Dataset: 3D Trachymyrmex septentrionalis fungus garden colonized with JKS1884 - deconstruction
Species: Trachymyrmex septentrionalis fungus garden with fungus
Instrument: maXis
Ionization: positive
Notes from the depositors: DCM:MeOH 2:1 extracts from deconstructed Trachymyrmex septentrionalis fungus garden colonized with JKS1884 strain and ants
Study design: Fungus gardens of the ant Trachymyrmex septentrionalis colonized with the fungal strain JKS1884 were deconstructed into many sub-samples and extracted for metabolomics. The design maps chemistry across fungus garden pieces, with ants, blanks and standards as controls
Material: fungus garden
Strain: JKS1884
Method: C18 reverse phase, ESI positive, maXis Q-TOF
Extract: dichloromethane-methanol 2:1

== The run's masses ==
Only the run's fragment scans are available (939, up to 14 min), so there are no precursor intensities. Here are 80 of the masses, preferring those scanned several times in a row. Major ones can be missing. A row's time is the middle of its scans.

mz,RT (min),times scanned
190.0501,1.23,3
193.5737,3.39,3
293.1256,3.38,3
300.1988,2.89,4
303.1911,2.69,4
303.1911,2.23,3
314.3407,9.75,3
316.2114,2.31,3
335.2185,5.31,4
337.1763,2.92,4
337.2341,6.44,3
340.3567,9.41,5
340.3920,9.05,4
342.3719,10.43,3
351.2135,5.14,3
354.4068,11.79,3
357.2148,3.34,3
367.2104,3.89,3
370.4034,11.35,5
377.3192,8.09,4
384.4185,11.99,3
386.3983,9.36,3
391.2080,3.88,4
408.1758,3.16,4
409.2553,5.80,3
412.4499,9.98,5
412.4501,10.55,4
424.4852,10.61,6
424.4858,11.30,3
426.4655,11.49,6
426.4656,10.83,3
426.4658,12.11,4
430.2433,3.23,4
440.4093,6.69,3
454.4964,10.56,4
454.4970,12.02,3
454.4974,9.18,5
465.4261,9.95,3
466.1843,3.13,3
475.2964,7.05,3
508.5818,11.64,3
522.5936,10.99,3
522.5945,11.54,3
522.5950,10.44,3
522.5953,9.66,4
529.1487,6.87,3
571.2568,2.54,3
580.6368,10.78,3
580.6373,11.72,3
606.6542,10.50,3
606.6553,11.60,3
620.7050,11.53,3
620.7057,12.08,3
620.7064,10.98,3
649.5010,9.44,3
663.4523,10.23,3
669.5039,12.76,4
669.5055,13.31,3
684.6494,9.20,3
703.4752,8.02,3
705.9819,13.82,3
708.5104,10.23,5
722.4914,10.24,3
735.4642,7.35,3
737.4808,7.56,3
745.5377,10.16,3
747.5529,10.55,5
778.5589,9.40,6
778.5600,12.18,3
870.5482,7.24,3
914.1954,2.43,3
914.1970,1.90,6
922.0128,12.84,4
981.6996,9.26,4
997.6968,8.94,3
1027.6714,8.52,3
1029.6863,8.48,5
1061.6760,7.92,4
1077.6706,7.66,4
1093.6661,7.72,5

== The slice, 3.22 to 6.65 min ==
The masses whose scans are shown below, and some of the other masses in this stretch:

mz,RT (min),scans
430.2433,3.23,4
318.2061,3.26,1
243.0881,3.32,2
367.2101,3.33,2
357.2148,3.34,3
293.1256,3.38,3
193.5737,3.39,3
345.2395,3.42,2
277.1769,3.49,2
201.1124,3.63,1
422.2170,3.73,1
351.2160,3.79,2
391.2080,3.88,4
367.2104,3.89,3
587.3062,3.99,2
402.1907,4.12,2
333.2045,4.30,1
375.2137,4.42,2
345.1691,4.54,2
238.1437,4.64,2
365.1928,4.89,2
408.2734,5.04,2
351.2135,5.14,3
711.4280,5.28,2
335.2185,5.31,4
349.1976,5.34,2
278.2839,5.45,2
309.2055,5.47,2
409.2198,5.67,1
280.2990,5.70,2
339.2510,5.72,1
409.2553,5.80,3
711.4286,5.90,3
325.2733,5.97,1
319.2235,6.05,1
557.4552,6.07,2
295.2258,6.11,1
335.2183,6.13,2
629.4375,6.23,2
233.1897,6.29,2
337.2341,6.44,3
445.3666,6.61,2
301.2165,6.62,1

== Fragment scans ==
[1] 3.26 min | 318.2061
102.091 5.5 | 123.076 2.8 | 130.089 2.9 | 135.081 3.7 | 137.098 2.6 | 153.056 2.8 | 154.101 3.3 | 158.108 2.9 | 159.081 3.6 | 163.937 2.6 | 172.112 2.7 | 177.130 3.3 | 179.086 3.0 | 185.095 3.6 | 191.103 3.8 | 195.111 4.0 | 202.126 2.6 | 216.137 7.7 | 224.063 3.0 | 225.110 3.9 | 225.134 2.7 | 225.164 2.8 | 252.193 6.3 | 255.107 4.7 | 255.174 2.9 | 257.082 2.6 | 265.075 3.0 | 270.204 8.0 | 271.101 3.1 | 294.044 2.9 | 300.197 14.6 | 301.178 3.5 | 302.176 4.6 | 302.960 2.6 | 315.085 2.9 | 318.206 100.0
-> Ion formula probably C19H28NO3+.

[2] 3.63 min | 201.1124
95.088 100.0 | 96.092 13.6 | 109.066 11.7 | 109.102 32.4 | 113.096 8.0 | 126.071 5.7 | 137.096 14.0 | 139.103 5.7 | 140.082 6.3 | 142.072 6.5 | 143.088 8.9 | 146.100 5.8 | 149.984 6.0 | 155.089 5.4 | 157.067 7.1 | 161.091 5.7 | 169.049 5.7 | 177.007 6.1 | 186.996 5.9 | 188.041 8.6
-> Neutral losses: CH2O2 + H2O to 137.096. Low-mass fragments fit 109.102 C8H13+. No confident formula. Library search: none.

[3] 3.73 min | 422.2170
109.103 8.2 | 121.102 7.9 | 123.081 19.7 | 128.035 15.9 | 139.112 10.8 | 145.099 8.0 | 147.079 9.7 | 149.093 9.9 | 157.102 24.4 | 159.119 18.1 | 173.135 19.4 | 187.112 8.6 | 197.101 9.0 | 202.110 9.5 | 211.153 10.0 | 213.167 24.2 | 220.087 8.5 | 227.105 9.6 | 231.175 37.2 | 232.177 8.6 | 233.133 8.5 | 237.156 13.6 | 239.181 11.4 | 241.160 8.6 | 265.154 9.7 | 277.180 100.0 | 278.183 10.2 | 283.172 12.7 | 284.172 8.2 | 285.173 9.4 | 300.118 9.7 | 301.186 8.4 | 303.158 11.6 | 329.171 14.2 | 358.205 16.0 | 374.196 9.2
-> Ion formula probably C22H32NO7+.
Peak formulas, by exact mass:
  m/z 374.196 C21H28NO5+
  m/z 303.158 C18H23O4+
  m/z 284.172 C11H26NO7+
  m/z 277.180 C17H25O3+
  m/z 241.160 C17H21O+
  m/z 239.181 C18H23+
  m/z 231.175 C16H23O+
  m/z 197.101 C7H17O6+
  m/z 187.112 C13H15O+
  m/z 157.102 C12H13+
  m/z 139.112 C9H15O+
  m/z 128.035 C5H6NO3+
  m/z 123.081 C8H11O+
  m/z 121.102 C9H13+

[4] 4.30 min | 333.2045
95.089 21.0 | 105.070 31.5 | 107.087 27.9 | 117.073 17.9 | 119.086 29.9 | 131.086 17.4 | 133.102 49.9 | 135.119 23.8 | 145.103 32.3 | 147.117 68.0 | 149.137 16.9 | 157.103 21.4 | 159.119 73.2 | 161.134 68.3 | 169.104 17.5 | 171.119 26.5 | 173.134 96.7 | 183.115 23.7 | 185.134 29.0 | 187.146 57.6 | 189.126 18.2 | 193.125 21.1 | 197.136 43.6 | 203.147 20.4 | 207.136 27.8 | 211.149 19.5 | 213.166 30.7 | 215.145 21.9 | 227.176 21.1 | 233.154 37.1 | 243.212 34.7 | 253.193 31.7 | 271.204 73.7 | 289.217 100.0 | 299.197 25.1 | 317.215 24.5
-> Neutral losses: C6H10O4 to 187.146. Low-mass fragments fit 147.117 C11H15+, 133.102 C10H13+, 131.086 C10H11+, 119.086 C9H11+, 105.070 C8H9+. No confident formula. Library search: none.

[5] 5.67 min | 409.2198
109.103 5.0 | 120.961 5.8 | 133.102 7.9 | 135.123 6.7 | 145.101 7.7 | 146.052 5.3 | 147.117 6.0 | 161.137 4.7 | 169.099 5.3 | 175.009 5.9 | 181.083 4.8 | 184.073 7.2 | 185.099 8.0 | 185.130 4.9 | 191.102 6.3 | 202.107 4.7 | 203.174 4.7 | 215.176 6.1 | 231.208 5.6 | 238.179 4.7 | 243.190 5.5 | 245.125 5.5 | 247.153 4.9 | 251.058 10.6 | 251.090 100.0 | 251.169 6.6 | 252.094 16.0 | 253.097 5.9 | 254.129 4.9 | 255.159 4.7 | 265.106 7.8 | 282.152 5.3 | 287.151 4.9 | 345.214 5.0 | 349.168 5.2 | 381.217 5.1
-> Low-mass fragments fit 147.117 C11H15+, 145.101 C11H13+. No confident formula. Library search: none.

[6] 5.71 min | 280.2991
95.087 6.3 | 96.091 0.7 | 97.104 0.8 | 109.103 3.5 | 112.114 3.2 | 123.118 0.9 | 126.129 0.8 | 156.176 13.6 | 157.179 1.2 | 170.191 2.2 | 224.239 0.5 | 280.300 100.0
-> The ion is C19H38N+.
Peak formulas, by exact mass:
  m/z 280.300 precursor
  m/z 170.191 C11H24N+
  m/z 156.176 C10H22N+
  m/z 126.129 C8H16N+

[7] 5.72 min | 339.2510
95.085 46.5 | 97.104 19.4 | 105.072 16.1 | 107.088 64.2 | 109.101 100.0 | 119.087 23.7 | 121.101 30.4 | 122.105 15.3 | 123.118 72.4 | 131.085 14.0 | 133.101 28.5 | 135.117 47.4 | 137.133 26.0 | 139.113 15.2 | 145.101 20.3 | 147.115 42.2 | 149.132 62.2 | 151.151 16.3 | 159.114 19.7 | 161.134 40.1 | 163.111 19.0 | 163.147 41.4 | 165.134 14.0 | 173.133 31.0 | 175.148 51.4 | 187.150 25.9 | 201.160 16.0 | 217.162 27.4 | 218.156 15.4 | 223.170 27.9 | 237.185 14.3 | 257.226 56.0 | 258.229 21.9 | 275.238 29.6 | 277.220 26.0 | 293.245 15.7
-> Ion C20H35O4+, likely [M+H]+ of C20H34O4; structure open.
Peak formulas, by exact mass:
  m/z 275.238 C19H31O+
  m/z 257.226 C19H29+
  m/z 237.185 C15H25O2+
  m/z 223.170 C14H23O2+
  m/z 175.148 C13H19+
  m/z 173.133 C13H17+
  m/z 163.147 C12H19+
  m/z 149.132 C11H17+
  m/z 145.101 C11H13+
  m/z 137.133 C10H17+
  m/z 135.117 C10H15+
  m/z 133.101 C10H13+
  m/z 131.085 C10H11+
  m/z 123.118 C9H15+
  m/z 121.101 C9H13+
  m/z 109.101 C8H13+
  m/z 95.085 C7H11+

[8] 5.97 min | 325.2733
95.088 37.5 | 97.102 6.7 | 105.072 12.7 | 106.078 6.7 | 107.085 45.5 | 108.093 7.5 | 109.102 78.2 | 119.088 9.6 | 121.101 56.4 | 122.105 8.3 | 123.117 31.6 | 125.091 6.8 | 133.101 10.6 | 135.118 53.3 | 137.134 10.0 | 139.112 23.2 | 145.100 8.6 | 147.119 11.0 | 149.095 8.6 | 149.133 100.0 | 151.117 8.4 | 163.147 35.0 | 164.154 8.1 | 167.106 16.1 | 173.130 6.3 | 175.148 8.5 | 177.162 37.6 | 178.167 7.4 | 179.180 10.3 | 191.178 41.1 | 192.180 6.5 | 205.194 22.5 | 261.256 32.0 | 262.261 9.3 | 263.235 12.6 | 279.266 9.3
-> Ion C20H37O3+, likely [M+H]+ of C20H36O3; structure open.
Peak formulas, by exact mass:
  m/z 179.180 C13H23+
  m/z 175.148 C13H19+
  m/z 149.133 C11H17+
  m/z 145.100 C11H13+
  m/z 139.112 C9H15O+
  m/z 133.101 C10H13+
  m/z 123.117 C9H15+
  m/z 121.101 C9H13+
  m/z 109.102 C8H13+
  m/z 107.085 C8H11+
  m/z 97.102 C7H13+

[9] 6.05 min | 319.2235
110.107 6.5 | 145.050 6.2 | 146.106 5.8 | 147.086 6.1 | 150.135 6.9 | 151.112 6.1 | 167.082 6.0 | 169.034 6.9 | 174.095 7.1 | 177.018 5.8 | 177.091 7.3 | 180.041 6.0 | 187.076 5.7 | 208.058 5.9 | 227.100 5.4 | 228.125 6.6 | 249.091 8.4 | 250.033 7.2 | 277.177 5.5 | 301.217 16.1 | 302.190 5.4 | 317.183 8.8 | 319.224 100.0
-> Ion formula probably C18H32NaO3+. Another ion of the same compound would help confirm this.

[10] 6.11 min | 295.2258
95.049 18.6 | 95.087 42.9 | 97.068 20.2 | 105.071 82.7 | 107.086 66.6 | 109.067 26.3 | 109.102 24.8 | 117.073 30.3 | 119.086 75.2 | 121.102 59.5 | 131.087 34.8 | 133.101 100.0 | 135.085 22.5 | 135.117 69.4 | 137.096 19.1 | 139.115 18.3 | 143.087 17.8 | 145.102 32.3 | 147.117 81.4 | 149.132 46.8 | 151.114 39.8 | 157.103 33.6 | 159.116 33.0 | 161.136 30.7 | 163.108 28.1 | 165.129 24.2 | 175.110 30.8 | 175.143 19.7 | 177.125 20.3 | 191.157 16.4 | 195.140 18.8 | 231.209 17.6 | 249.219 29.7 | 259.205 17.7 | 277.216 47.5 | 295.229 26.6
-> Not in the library, but it fragments like [(6S,9aS)-6,9a-dimethyl-1,3,4,5,5a,7,8,9-octahydrobenzo[e][2]benzofuran-6-yl]methanol (CC1(CO)CCCC2(C)C3=C(CCC12)COC3) offset by +58.0419 = +C3H6O. Ion C18H31O3+, neutral C18H30O3. Treat the relationship as a lead only.
Peak formulas, by exact mass:
  m/z 295.229 precursor
  m/z 277.216 C18H29O2+
  m/z 259.205 C18H27O+
  m/z 159.116 C12H15+
  m/z 149.132 C11H17+
  m/z 147.117 C11H15+
  m/z 145.102 C11H13+
  m/z 137.096 C9H13O+
  m/z 135.117 C10H15+
  m/z 133.101 C10H13+
  m/z 121.102 C9H13+
  m/z 119.086 C9H11+
  m/z 109.102 C8H13+
  m/z 107.086 C8H11+
  m/z 105.071 C8H9+
  m/z 95.049 C6H7O+

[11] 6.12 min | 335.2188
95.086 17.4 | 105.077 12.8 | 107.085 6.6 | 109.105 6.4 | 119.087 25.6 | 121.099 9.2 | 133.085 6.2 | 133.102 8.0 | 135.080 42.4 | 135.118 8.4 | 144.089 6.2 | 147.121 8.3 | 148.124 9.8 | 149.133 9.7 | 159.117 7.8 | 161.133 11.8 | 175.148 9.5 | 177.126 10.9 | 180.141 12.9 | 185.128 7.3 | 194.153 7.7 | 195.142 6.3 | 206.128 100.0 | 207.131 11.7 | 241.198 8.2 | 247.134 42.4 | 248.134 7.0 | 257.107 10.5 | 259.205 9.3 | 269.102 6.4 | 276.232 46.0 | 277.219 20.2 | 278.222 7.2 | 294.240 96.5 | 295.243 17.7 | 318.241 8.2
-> Ion formula probably C18H32NaO4+. This scan alone may not settle the call.

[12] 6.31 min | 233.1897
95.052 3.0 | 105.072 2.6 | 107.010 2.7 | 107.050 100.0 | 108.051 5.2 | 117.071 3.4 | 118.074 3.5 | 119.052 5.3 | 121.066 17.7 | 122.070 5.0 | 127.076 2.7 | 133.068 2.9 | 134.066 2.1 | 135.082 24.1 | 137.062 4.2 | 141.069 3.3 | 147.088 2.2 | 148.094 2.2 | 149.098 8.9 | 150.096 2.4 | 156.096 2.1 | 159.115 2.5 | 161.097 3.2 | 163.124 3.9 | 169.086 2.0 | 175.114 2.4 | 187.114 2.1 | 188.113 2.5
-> Ion formula probably C16H25O+. This scan alone may not settle the call.
Peak formulas, by exact mass:
  m/z 121.066 C8H9O+
  m/z 107.050 C7H7O+

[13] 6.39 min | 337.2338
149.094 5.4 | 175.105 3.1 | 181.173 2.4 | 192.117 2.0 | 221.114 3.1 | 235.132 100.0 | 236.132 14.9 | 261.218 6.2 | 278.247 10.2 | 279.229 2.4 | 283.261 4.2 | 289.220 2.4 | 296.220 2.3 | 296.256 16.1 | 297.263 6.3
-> Ion formula probably C18H34NaO4+.
Peak formulas, by exact mass:
  m/z 261.218 C16H30NaO+
  m/z 235.132 C12H20NaO3+
  m/z 149.094 C8H14NaO+
Possible structures for C18H34O4 [M+Na]+ (probability):
  Dibutyl sebacate, CCCCOC(=O)CCCCCCCCC(=O)OCCCC, p=8%
  bis(2-ethylbutyl) (2R,3R)-2,3-dimethylbutanedioate, CCC(CC)COC(=O)C(C)C(C)C(=O)OCC(CC)CC, p=5%
  not listed, p=87%

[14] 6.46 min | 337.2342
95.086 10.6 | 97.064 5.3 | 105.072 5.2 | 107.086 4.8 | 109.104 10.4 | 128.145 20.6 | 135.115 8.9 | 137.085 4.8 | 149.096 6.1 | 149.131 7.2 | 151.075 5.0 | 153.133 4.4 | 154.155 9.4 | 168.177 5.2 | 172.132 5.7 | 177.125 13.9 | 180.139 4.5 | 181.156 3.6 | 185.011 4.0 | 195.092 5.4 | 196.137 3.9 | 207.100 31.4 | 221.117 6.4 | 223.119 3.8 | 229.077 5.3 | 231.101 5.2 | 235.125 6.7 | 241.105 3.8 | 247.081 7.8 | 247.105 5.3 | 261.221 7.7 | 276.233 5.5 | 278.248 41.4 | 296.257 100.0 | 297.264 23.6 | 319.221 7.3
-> Ion formula probably C18H34NaO4+. This scan alone may not settle the call. Much of the strong signal is not assigned to this ion.

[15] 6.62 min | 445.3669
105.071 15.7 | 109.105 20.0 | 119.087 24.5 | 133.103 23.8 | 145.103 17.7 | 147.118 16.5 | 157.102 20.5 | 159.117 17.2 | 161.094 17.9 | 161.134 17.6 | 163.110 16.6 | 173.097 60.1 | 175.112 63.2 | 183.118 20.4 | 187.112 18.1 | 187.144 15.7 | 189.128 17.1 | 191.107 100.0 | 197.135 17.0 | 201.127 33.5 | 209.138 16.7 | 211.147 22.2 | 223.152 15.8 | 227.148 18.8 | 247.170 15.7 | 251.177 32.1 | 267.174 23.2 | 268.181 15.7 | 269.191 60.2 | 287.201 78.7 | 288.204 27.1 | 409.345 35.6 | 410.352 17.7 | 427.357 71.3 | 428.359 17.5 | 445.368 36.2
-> Ion C29H49O3+, likely [M+H]+ of C29H48O3; structure open. Likely class: Steroids and steroid derivatives.
Peak formulas, by exact mass:
  m/z 445.368 precursor
  m/z 427.357 C29H47O2+
  m/z 287.201 C19H27O2+
  m/z 247.170 C16H23O2+
  m/z 201.127 C14H17O+
  m/z 191.107 C12H15O2+
  m/z 189.128 C13H17O+
  m/z 187.112 C13H15O+
  m/z 183.118 C14H15+
  m/z 175.112 C12H15O+
  m/z 173.097 C12H13O+
  m/z 159.117 C12H15+
  m/z 157.102 C12H13+
  m/z 119.087 C9H11+
  m/z 105.071 C8H9+

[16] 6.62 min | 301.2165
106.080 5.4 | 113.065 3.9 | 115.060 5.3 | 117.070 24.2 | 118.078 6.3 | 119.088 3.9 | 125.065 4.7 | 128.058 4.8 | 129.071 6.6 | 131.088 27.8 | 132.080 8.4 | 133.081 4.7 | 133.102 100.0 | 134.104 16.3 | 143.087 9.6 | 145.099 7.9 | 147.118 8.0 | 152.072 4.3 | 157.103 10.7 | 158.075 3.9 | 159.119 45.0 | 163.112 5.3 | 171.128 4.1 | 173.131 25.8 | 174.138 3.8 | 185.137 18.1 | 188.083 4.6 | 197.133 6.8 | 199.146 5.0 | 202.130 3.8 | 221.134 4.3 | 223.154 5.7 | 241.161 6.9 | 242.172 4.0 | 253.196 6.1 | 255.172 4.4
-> The ion is C20H29O2+.

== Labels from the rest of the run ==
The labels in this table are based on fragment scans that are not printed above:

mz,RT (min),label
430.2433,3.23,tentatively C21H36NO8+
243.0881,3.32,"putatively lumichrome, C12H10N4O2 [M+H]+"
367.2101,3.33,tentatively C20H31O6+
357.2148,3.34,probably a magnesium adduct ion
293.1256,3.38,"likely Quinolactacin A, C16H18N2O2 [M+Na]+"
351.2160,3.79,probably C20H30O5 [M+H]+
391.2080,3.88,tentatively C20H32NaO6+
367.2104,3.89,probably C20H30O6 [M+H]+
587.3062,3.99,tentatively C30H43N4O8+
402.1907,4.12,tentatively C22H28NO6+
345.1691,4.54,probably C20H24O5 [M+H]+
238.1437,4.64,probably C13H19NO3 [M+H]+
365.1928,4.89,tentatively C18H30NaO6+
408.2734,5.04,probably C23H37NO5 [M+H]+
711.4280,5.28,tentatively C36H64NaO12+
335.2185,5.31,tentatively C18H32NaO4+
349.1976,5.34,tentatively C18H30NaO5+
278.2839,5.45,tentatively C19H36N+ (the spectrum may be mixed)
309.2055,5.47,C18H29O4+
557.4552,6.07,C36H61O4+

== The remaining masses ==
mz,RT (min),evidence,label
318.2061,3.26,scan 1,tentatively C19H28NO3+
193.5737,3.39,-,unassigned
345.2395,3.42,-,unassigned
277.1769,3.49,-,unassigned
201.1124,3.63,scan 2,unassigned
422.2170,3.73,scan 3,tentatively C22H32NO7+
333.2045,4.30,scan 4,unassigned
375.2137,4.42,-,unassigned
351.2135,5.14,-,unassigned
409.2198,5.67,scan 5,unassigned
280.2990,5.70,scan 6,C19H38N+
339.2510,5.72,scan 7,probably C20H34O4 [M+H]+
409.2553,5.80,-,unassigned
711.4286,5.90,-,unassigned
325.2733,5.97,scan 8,probably C20H36O3 [M+H]+
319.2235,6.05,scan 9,tentatively C18H32NaO3+
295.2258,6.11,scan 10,C18H31O3+
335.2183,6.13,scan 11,tentatively C18H32NaO4+
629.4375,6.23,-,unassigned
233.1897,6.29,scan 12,tentatively C16H25O+
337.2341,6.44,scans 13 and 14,tentatively C18H34NaO4+
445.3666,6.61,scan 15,probably C29H48O3 [M+H]+
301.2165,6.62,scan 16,probably C20H29O2+